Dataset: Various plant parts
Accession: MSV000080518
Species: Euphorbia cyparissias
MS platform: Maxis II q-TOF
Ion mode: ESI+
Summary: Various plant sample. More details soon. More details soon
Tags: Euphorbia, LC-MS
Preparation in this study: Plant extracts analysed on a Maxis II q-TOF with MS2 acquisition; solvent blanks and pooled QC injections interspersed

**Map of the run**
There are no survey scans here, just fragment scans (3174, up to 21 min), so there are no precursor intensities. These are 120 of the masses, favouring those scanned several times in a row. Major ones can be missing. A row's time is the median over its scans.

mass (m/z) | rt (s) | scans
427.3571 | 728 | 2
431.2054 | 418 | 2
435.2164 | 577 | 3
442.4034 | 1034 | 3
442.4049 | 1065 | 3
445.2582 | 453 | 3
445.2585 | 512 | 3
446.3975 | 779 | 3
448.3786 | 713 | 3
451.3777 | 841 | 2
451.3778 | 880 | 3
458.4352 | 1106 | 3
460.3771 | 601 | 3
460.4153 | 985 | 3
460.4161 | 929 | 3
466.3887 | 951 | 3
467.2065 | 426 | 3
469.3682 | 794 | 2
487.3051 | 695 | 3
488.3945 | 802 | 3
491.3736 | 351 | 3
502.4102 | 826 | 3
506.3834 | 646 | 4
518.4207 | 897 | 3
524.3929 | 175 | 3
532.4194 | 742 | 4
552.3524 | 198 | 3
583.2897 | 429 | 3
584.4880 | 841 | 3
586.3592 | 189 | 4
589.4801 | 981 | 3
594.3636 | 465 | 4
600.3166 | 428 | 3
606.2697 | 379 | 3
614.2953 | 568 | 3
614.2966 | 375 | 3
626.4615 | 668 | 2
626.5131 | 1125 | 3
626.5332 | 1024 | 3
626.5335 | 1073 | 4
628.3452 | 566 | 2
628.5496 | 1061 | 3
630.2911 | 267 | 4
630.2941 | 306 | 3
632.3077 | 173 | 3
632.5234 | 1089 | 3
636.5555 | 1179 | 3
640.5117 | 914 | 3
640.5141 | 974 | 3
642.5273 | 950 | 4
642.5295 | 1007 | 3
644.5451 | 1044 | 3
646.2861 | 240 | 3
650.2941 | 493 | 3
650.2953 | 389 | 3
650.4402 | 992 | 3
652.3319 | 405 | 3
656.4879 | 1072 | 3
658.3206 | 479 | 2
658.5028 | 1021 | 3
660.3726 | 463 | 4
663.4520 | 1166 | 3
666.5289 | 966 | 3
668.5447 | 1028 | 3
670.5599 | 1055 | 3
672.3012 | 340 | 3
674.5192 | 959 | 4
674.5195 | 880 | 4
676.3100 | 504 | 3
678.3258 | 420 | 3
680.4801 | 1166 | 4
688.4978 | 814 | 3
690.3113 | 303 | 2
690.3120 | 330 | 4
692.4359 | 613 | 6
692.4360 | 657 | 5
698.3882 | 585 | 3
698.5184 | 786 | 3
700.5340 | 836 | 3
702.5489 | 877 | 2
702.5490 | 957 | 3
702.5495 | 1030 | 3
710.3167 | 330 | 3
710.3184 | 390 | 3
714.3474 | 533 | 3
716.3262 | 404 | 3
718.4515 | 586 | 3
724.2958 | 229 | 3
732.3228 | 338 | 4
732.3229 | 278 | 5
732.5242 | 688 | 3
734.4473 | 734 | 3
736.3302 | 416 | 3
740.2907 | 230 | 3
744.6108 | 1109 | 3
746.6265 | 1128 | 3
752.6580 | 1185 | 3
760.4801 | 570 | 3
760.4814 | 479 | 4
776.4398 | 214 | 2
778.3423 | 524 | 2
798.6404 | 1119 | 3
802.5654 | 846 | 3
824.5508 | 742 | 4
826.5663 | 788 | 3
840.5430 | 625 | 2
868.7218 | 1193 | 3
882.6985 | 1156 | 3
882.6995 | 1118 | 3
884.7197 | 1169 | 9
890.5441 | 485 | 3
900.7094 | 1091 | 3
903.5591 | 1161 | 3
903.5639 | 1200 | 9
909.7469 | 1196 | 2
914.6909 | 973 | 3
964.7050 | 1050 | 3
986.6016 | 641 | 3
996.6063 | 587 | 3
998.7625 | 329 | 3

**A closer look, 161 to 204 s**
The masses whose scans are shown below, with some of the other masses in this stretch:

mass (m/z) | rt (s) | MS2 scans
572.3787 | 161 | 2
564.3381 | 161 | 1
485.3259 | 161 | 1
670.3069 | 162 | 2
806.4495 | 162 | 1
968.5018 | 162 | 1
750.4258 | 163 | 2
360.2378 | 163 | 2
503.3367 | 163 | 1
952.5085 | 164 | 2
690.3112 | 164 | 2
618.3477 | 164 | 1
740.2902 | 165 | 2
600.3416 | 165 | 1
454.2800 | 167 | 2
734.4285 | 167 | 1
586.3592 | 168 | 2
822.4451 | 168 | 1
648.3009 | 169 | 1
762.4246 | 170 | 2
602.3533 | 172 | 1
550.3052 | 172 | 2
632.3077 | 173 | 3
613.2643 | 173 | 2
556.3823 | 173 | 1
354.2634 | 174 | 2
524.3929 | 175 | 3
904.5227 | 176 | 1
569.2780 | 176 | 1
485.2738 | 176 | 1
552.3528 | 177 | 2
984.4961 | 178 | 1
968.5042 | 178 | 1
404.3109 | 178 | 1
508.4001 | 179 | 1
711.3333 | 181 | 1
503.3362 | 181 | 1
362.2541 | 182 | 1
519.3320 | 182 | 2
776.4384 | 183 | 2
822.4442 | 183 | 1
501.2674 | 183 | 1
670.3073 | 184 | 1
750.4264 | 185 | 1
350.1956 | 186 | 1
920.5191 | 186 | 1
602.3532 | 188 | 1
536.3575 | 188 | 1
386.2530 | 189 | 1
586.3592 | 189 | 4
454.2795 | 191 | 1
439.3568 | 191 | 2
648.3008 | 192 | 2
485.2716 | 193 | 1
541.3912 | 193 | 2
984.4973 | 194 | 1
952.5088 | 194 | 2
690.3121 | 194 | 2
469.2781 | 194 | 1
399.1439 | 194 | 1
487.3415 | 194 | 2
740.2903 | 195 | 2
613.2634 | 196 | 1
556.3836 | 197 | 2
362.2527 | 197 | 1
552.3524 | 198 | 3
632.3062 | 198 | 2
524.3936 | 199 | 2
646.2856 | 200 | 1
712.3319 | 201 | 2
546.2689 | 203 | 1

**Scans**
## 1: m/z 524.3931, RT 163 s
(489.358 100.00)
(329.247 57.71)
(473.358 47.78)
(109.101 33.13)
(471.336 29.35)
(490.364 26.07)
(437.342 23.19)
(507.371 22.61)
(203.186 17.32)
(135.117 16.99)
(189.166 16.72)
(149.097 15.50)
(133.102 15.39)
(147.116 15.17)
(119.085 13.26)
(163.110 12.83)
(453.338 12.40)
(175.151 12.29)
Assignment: Best ion formula, uncertain: C30H54NO6+. (p = 0.59).
Fragment ions:
- 109.101: C8H13+
- 119.085: C9H11+
- 135.117: C10H15+
- 147.116: C11H15+
- 149.097: C10H13O+
- 163.110: C11H15O+
- 453.338: C30H45O3+
- 489.358: C30H49O5+ loss of H2O + NH3
- 507.371: C30H51O6+ loss of NH3

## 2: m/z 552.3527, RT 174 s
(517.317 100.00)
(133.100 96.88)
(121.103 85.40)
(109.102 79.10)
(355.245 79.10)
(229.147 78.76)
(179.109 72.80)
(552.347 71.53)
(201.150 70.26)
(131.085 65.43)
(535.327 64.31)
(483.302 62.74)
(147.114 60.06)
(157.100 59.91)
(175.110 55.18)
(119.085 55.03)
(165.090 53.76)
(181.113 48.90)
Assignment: Best ion formula, uncertain: C30H50NO8+. (p = 0.57).
Fragment ions:
- 109.102: C8H13+
- 119.085: C9H11+
- 131.085: C10H11+
- 157.100: C12H13+
- 165.090: C10H13O2+
- 175.110: C12H15O+
- 355.245: C20H35O5+
- 517.317: C30H45O7+ loss of H2O + NH3
- 535.327: C30H47O8+ loss of NH3
- 552.347: C30H50NO8+ precursor

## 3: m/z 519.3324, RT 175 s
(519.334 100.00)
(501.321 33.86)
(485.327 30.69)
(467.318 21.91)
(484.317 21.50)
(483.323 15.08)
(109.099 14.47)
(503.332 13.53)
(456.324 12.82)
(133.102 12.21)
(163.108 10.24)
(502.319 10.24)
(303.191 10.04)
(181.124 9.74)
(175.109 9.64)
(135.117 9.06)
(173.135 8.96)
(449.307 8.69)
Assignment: Best ion formula, uncertain: C30H47O7+.

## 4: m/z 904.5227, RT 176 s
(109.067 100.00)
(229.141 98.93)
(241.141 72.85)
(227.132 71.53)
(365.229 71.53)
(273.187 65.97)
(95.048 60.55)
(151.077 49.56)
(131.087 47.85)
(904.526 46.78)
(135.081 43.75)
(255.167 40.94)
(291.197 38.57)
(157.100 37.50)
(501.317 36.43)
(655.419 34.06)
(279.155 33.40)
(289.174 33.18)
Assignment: Best ion formula, uncertain: C49H78NO12S+. A better scan would help confirm this. (p = 0.73).
Fragment ions:
- 95.048: C6H7O+
- 135.081: C9H11O+
- 157.100: C12H13+
- 229.141: C12H21O4+
- 241.141: C13H21O4+
- 904.526: C49H78NO12S+ precursor

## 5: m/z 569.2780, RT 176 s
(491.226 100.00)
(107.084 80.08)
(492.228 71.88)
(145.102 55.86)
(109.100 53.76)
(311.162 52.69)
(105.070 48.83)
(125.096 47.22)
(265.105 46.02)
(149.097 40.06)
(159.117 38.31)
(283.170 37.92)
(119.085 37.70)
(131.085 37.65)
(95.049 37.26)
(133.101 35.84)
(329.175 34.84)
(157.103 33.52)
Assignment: Neutral losses: C6H6 to 491.226.

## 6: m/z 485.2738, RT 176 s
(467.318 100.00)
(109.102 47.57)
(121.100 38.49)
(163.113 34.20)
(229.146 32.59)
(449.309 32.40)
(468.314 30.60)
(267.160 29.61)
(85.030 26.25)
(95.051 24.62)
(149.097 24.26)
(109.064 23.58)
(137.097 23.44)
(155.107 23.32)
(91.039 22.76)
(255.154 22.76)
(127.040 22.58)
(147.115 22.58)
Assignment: By mass alone: 109.102 C8H13+, 95.051 C6H7O+.

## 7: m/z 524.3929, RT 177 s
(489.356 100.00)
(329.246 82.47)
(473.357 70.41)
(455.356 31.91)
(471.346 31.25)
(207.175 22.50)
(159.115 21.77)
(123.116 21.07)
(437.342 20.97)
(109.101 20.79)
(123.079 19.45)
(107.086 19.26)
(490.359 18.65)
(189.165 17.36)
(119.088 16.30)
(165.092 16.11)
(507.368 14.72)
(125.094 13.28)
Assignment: Best ion formula, uncertain: C30H54NO6+. (p = 0.54).
Fragment ions:
- 107.086: C8H11+
- 109.101: C8H13+
- 123.079: C8H11O+
- 123.116: C9H15+
- 125.094: C8H13O+
- 165.092: C10H13O2+
- 189.165: C14H21+
- 207.175: C14H23O+
- 471.346: C30H47O4+ loss of 2 H2O + NH3
- 489.356: C30H49O5+ loss of H2O + NH3
- 507.368: C30H51O6+ loss of NH3

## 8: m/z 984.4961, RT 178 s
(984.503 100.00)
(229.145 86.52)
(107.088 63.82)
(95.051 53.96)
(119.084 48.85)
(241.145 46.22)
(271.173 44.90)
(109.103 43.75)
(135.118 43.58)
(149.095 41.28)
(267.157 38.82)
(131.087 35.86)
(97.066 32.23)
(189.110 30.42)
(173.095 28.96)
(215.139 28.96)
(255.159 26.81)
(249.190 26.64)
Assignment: By mass alone: 135.118 C10H15+, 95.051 C6H7O+.

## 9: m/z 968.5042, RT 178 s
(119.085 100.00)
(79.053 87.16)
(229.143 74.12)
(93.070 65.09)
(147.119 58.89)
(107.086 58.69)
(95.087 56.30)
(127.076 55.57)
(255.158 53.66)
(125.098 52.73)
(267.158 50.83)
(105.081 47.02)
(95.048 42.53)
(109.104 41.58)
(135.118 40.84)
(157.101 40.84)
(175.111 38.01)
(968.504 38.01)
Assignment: By mass alone: 135.118 C10H15+, 125.098 C8H13O+, 95.087 C7H11+.

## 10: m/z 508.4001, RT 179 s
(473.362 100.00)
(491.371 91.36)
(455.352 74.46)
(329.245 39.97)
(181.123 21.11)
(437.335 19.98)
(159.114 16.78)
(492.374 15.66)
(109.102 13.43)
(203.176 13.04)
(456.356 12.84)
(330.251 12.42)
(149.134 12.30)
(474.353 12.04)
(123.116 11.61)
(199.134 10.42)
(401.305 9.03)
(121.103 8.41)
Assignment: Best ion formula, uncertain: C30H54NO5+. (p = 0.75).
Fragment ions:
- 109.102: C8H13+
- 123.116: C9H15+
- 181.123: C11H17O2+
- 199.134: C11H19O3+
- 455.352: C30H47O3+ loss of 2 H2O + NH3
- 473.362: C30H49O4+ loss of H2O + NH3
- 474.353: C29H48NO4+
- 491.371: C30H51O5+ loss of NH3

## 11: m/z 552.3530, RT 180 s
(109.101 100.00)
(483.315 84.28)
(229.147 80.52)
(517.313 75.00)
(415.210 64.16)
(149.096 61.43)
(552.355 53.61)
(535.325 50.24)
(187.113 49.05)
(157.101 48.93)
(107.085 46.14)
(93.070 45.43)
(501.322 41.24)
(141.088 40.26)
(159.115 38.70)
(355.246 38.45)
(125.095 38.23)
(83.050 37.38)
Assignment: Ranked ion formulas (unconfirmed): C30H50NO8+ 0.71. If C30H50NO8+: assigned ions: 535.325 C30H47O8+, 517.313 C30H45O7+, 355.246 C20H35O5+, 187.113 C13H15O+, 159.115 C12H15+, 157.101 C12H13+, 149.096 C10H13O+, 125.095 C8H13O+, 109.101 C8H13+, 107.085 C8H11+, 93.070 C7H9+, 83.050 C5H7O+. Neutral losses: NH3 to 535.325, H2O + NH3 to 517.313.

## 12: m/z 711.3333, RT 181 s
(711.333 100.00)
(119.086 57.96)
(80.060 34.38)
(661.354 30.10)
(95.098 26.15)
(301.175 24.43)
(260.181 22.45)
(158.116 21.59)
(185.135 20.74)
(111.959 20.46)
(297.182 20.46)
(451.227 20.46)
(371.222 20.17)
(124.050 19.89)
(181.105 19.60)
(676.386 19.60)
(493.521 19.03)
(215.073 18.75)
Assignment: Ion formula C34H51N2O14+; adduct and structure open. Another ion of the same compound would help confirm this. (p = 0.93).
Fragment ions:
- 119.086: C9H11+
- 158.116: C8H16NO2+
- 181.105: C7H17O5+
- 301.175: C14H25N2O5+
- 371.222: C23H31O4+
- 711.333: C34H51N2O14+ precursor

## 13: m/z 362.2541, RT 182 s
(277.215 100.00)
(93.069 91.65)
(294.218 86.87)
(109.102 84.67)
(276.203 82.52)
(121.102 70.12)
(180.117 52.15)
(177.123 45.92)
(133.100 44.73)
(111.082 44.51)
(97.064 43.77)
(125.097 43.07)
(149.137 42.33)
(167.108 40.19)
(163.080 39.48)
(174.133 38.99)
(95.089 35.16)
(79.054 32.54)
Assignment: Best ion formula, uncertain: C18H36NO6+. A better scan would help confirm this.

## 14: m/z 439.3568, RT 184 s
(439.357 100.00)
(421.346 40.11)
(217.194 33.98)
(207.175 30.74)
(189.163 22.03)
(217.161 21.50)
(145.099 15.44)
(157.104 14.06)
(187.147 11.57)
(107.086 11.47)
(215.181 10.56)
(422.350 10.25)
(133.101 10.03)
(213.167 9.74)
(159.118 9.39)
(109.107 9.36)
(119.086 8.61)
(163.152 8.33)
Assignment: Ion formula C30H47O2+; adduct and structure open. (p = 0.98).
Fragment ions:
- 107.086: C8H11+
- 119.086: C9H11+
- 145.099: C11H13+
- 159.118: C12H15+
- 187.147: C14H19+
- 189.163: C14H21+
- 207.175: C14H23O+
- 215.181: C16H23+
- 217.194: C16H25+
- 421.346: C30H45O+ loss of H2O
- 439.357: C30H47O2+ precursor

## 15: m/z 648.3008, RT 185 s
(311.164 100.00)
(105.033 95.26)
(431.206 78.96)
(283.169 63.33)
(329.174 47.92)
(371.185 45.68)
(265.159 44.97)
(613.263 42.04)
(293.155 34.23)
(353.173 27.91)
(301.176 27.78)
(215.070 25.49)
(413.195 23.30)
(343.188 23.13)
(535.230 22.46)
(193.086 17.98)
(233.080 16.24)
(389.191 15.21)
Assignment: C33H46NO12+; most likely C33H42O12 as [M+NH4]+. No structure assigned. (p = 0.99).
Fragment ions:
- 105.033: C7H5O+
- 193.086: C11H13O3+
- 215.070: C13H11O3+
- 233.080: C13H13O4+
- 265.159: C19H21O+
- 283.169: C19H23O2+
- 293.155: C20H21O2+
- 301.176: C19H25O3+
- 311.164: C20H23O3+
- 329.174: C20H25O4+
- 343.188: C21H27O4+
- 353.173: C22H25O4+
- 371.185: C22H27O5+
- 389.191: C22H29O6+
- 413.195: C24H29O6+
- 431.206: C24H31O7+
- 535.230: C31H35O8+
- 613.263: C33H41O11+ loss of H2O + NH3

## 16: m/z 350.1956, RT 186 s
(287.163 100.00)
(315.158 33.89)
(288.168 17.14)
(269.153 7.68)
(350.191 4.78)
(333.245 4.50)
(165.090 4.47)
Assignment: Best ion formula, uncertain: C19H28NO5+. (p = 0.54).
Fragment ions:
- 165.090: C10H13O2+
- 269.153: C18H21O2+
- 287.163: C18H23O3+ loss of CH5NO2
- 315.158: C19H23O4+ loss of H2O + NH3

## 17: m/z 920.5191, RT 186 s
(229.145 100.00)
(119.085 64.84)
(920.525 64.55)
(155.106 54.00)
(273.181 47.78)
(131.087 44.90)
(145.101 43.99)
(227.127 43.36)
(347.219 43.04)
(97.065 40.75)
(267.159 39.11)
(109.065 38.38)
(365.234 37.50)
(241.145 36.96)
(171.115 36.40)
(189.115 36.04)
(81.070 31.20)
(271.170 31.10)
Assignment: By mass alone: 81.070 C6H9+.

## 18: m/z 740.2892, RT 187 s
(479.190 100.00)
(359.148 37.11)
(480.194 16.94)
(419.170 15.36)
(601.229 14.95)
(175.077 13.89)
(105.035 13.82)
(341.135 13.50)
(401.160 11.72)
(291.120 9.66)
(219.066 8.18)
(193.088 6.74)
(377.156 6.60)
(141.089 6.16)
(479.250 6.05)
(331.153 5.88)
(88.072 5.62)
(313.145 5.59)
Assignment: Likely Kansuinine B, C=C1C(OC(=O)c2ccccc2)C(O)C(=O)C(C)(C)C2OC2C(C)C(=O)C2(OC(C)=O)C(C1OC(=O)c1ccccc1)C(OC(C)=O)C(C)(O)C2O or a close isomer (C38H42O14, [M+NH4]+). (p = 0.75).
Fragment ions:
- 105.035: C7H5O+
- 141.089: C8H13O2+
- 175.077: C11H11O2+
- 219.066: C12H11O4+
- 291.120: C16H19O5+
- 331.153: C19H23O5+
- 359.148: C20H23O6+
- 419.170: C22H27O8+
- 479.190: C24H31O10+
- 601.229: C31H37O12+
Possible structures for C38H42O14 [M+NH4]+ (probability):
- Kansuinine B, C=C1C(OC(=O)c2ccccc2)C(O)C(=O)C(C)(C)C2OC2C(C)C(=O)C2(OC(C)=O)C(C1OC(=O)c1ccccc1)C(OC(C)=O)C(C)(O)C2O 0.30
- kansuinin C, C=C1C(OC(=O)c2ccccc2)C(O)C(=O)C(C)(C)C2OC2C(C)C(=O)C2(O)C(C1OC(=O)c1ccccc1)C(OC(C)=O)C(C)(O)C2OC(C)=O 0.06
- something else 0.64

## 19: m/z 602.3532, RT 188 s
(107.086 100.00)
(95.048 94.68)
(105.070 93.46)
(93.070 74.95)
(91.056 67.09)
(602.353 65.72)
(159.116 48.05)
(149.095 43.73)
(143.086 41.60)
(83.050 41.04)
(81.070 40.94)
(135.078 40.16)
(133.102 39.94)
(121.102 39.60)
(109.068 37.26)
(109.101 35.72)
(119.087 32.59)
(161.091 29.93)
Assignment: No confident match or formula.

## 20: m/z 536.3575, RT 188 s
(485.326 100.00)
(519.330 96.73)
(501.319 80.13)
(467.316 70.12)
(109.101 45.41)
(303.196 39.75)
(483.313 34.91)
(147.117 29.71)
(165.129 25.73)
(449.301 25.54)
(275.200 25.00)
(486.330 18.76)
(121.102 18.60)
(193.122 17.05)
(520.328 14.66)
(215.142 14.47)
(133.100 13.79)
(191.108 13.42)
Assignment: C30H50NO7+; most likely C30H46O7 as [M+NH4]+. No structure assigned. (p = 0.99).
Fragment ions:
- 109.101: C8H13+
- 147.117: C11H15+
- 165.129: C11H17O+
- 191.108: C12H15O2+
- 193.122: C12H17O2+
- 215.142: C15H19O+
- 275.200: C18H27O2+
- 303.196: C19H27O3+
- 483.313: C30H43O5+ loss of 2 H2O + NH3
- 501.319: C30H45O6+ loss of H2O + NH3
- 519.330: C30H47O7+ loss of NH3
- 520.328: C29H46NO7+ loss of CH4

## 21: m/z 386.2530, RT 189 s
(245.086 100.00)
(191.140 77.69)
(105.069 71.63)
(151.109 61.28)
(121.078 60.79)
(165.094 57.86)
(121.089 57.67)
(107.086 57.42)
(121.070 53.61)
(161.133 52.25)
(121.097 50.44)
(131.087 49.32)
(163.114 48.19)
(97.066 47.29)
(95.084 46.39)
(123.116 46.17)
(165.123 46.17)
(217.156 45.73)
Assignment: Ion formula C20H36NO6+; adduct and structure open. (p = 0.94).
Fragment ions:
- 95.084: C7H11+
- 97.066: C6H9O+
- 105.069: C8H9+
- 107.086: C8H11+
- 123.116: C9H15+
- 161.133: C12H17+

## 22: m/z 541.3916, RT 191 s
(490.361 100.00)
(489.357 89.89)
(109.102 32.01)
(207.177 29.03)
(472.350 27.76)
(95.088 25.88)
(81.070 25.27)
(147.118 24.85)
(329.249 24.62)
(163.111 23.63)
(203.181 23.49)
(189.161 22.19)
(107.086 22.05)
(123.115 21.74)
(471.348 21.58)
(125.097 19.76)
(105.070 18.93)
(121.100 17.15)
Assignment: C30H54NO7+; most likely C30H50O7 as [M+NH4]+. No structure assigned. What was isolated is the M+1 isotope of that ion. (p = 0.77)

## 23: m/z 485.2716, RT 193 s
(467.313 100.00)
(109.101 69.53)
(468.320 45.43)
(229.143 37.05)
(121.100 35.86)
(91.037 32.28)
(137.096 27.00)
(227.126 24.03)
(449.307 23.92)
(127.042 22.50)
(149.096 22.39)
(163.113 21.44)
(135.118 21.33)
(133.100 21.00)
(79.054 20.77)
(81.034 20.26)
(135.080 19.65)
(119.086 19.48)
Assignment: By mass alone: 135.118 C10H15+, 119.086 C9H11+, 109.101 C8H13+, 91.037 C3H7O3+.

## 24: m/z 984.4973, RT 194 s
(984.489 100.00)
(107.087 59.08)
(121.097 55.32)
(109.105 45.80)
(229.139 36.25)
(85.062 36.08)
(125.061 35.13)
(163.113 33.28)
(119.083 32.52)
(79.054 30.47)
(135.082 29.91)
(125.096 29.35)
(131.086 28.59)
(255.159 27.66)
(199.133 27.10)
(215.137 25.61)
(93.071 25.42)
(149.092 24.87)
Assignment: By mass alone: 93.071 C7H9+.

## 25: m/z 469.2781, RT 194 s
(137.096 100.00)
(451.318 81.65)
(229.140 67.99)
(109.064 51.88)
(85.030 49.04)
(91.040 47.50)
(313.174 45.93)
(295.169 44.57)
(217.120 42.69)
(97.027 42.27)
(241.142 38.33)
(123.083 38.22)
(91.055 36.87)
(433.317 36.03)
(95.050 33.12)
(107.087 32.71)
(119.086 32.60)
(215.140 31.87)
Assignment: Best ion formula, uncertain: C25H41O8+. (p = 0.57).
Fragment ions:
- 85.030: C4H5O2+
- 91.040: C3H7O3+
- 91.055: C7H7+
- 95.050: C6H7O+
- 97.027: C5H5O2+
- 109.064: C7H9O+
- 119.086: C9H11+
- 137.096: C9H13O+
- 215.140: C15H19O+
- 217.120: C14H17O2+
- 229.140: C12H21O4+
- 241.142: C13H21O4+

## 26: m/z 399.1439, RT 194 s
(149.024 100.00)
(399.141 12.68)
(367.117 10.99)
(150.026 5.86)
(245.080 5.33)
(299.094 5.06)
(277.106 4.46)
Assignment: C22H23O7+; most likely C22H22O7 as [M+H]+. No structure assigned. (p = 0.85).
Fragment ions:
- 149.024: C8H5O3+
- 245.080: C14H13O4+
- 277.106: C15H17O5+
- 299.094: C17H15O5+
- 367.117: C21H19O6+ loss of CH4O
- 399.141: C22H23O7+ precursor

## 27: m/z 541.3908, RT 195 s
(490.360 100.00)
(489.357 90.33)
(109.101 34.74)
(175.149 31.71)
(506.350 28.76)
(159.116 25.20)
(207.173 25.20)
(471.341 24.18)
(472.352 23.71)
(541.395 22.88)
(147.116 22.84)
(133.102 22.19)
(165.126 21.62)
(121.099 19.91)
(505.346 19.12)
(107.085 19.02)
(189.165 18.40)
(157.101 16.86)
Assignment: Ranked ion formulas (unconfirmed): C35H49N4O+ 0.19; C28H53N4O6+ 0.10. Neutral losses: H2O + NH3 to 506.350.

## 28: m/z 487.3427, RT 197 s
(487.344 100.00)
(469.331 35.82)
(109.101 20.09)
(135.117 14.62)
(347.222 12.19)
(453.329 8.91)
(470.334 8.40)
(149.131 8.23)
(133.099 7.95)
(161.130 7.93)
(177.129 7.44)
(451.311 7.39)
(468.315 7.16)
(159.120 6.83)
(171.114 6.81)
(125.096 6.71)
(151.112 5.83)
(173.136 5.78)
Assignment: Best ion formula, uncertain: C30H47O5+. (p = 0.65).
Fragment ions:
- 109.101: C8H13+
- 125.096: C8H13O+
- 135.117: C10H15+
- 149.131: C11H17+
- 151.112: C10H15O+
- 161.130: C12H17+
- 171.114: C13H15+
- 177.129: C12H17O+
- 347.222: C21H31O4+
- 469.331: C30H45O4+ loss of H2O
- 487.344: C30H47O5+ precursor

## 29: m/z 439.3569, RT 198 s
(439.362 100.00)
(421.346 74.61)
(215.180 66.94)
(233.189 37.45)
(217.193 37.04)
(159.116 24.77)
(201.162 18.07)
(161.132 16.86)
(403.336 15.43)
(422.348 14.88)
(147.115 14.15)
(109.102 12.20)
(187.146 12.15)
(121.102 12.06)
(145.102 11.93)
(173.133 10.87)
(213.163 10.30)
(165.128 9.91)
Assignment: Ranked ion formulas (unconfirmed): C30H47O2+ 0.80; C25H47N2O4+ 0.17. If C30H47O2+: fragment formulas: 421.346 C30H45O+, 403.336 C30H43+, 233.189 C16H25O+, 217.193 C16H25+, 215.180 C16H23+, 213.163 C16H21+, 201.162 C15H21+, 187.146 C14H19+, 173.133 C13H17+, 165.128 C11H17O+, 161.132 C12H17+, 159.116 C12H15+, 147.115 C11H15+, 145.102 C11H13+, 109.102 C8H13+. Neutral losses: H2O to 421.346, 2 H2O to 403.336.

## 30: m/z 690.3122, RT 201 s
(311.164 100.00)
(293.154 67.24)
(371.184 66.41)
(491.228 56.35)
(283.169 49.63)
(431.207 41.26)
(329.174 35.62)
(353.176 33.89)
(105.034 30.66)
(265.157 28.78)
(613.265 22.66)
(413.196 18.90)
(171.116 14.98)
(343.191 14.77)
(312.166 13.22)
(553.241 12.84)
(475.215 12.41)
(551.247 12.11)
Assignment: C35H48NO13+; most likely C35H44O13 as [M+NH4]+. No structure assigned. (p = 0.97).
Fragment ions:
- 105.034: C7H5O+
- 171.116: C13H15+
- 265.157: C19H21O+
- 283.169: C19H23O2+
- 293.154: C20H21O2+
- 311.164: C20H23O3+
- 329.174: C20H25O4+
- 343.191: C21H27O4+
- 371.184: C22H27O5+
- 475.215: C22H35O11+
- 491.228: C26H35O9+
- 551.247: C28H39O11+
- 553.241: C31H37O9+
- 613.265: C33H41O11+ loss of C2H7NO2

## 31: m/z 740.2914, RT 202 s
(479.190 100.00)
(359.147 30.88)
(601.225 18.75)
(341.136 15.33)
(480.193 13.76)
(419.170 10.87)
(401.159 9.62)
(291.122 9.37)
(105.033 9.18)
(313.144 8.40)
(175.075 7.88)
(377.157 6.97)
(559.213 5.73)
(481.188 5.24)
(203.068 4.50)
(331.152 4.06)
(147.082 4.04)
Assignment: Likely Kansuinine B, C=C1C(OC(=O)c2ccccc2)C(O)C(=O)C(C)(C)C2OC2C(C)C(=O)C2(OC(C)=O)C(C1OC(=O)c1ccccc1)C(OC(C)=O)C(C)(O)C2O or a close isomer (C38H42O14, [M+NH4]+). (p = 0.76).
Fragment ions:
- 105.033: C7H5O+
- 147.082: C10H11O+
- 175.075: C11H11O2+
- 203.068: C12H11O3+
- 291.122: C16H19O5+
- 313.144: C19H21O4+
- 331.152: C19H23O5+
- 341.136: C20H21O5+
- 359.147: C20H23O6+
- 401.159: C22H25O7+
- 479.190: C24H31O10+
- 601.225: C31H37O12+
Possible structures for C38H42O14 [M+NH4]+ (probability):
- Kansuinine B, C=C1C(OC(=O)c2ccccc2)C(O)C(=O)C(C)(C)C2OC2C(C)C(=O)C2(OC(C)=O)C(C1OC(=O)c1ccccc1)C(OC(C)=O)C(C)(O)C2O 0.30
- kansuinin C, C=C1C(OC(=O)c2ccccc2)C(O)C(=O)C(C)(C)C2OC2C(C)C(=O)C2(O)C(C1OC(=O)c1ccccc1)C(OC(C)=O)C(C)(O)C2OC(C)=O 0.06
- something else 0.64

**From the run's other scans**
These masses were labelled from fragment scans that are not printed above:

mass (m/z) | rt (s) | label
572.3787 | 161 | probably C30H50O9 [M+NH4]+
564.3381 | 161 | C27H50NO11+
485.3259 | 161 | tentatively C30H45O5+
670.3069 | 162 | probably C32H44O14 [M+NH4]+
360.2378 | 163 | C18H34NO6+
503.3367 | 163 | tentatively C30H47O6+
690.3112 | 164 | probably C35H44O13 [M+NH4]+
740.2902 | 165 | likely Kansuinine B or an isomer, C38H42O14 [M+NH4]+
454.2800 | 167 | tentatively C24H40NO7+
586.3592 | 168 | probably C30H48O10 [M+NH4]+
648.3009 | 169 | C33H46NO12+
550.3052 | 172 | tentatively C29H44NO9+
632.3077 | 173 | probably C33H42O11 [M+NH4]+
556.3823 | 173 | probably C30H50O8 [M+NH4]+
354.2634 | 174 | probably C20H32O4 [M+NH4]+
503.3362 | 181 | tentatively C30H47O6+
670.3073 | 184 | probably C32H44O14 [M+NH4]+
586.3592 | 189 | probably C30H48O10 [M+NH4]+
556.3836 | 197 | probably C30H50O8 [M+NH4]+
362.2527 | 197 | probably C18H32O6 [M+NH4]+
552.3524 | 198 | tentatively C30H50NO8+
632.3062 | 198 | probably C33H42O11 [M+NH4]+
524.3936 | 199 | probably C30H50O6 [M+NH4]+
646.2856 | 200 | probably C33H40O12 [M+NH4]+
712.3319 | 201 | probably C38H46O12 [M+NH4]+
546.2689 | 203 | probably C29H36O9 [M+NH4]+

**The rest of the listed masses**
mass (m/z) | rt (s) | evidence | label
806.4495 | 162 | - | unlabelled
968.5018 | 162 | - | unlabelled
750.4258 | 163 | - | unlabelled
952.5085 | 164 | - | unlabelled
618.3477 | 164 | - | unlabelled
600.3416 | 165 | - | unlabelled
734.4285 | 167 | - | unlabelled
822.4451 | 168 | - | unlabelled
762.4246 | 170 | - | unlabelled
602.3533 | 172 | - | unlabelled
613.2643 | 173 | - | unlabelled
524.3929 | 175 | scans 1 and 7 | tentatively C30H54NO6+
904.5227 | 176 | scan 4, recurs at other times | tentatively C49H78NO12S+ (perhaps background, or a peak's tail)
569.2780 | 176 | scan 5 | unlabelled
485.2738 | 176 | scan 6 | unlabelled
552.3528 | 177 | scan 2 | tentatively C30H50NO8+
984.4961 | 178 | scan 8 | unlabelled
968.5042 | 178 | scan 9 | unlabelled
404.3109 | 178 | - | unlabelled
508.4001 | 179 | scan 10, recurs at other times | tentatively C30H54NO5+ (perhaps background, or a peak's tail)
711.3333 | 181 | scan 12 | probably C34H51N2O14+
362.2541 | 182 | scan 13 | tentatively C18H36NO6+
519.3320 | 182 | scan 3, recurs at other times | tentatively C30H47O7+ (perhaps background, or a peak's tail)
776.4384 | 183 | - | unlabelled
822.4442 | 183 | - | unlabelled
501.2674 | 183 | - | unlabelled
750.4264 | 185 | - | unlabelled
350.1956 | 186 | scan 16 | tentatively C19H28NO5+
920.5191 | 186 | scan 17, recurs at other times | unlabelled (perhaps background, or a peak's tail)
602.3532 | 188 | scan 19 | unlabelled
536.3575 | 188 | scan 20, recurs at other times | probably C30H46O7 [M+NH4]+ (perhaps background, or a peak's tail)
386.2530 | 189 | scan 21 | C20H36NO6+
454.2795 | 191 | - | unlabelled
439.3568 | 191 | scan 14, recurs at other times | C30H47O2+ (perhaps background, or a peak's tail)
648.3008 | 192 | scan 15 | probably C33H42O12 [M+NH4]+
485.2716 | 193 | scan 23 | unlabelled
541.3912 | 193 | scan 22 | perhaps an isotope peak of C30H54NO7+
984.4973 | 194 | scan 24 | unlabelled
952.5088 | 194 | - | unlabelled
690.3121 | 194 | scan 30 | probably C35H44O13 [M+NH4]+
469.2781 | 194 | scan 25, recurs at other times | tentatively C25H41O8+ (perhaps background, or a peak's tail)
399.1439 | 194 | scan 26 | probably C22H22O7 [M+H]+
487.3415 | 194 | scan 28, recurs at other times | tentatively C30H47O5+ (perhaps background, or a peak's tail)
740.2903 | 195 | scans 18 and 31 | likely Kansuinine B or an isomer, C38H42O14 [M+NH4]+
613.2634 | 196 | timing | probably [M+H-H2O]+ of the molecule that gives 648.3008 (C33H42O12)

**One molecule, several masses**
- At 192 s, 2 masses probably come from one molecule, C33H42O12: 648.3008 [M+NH4]+ and 613.2634 [M+H-H2O]+.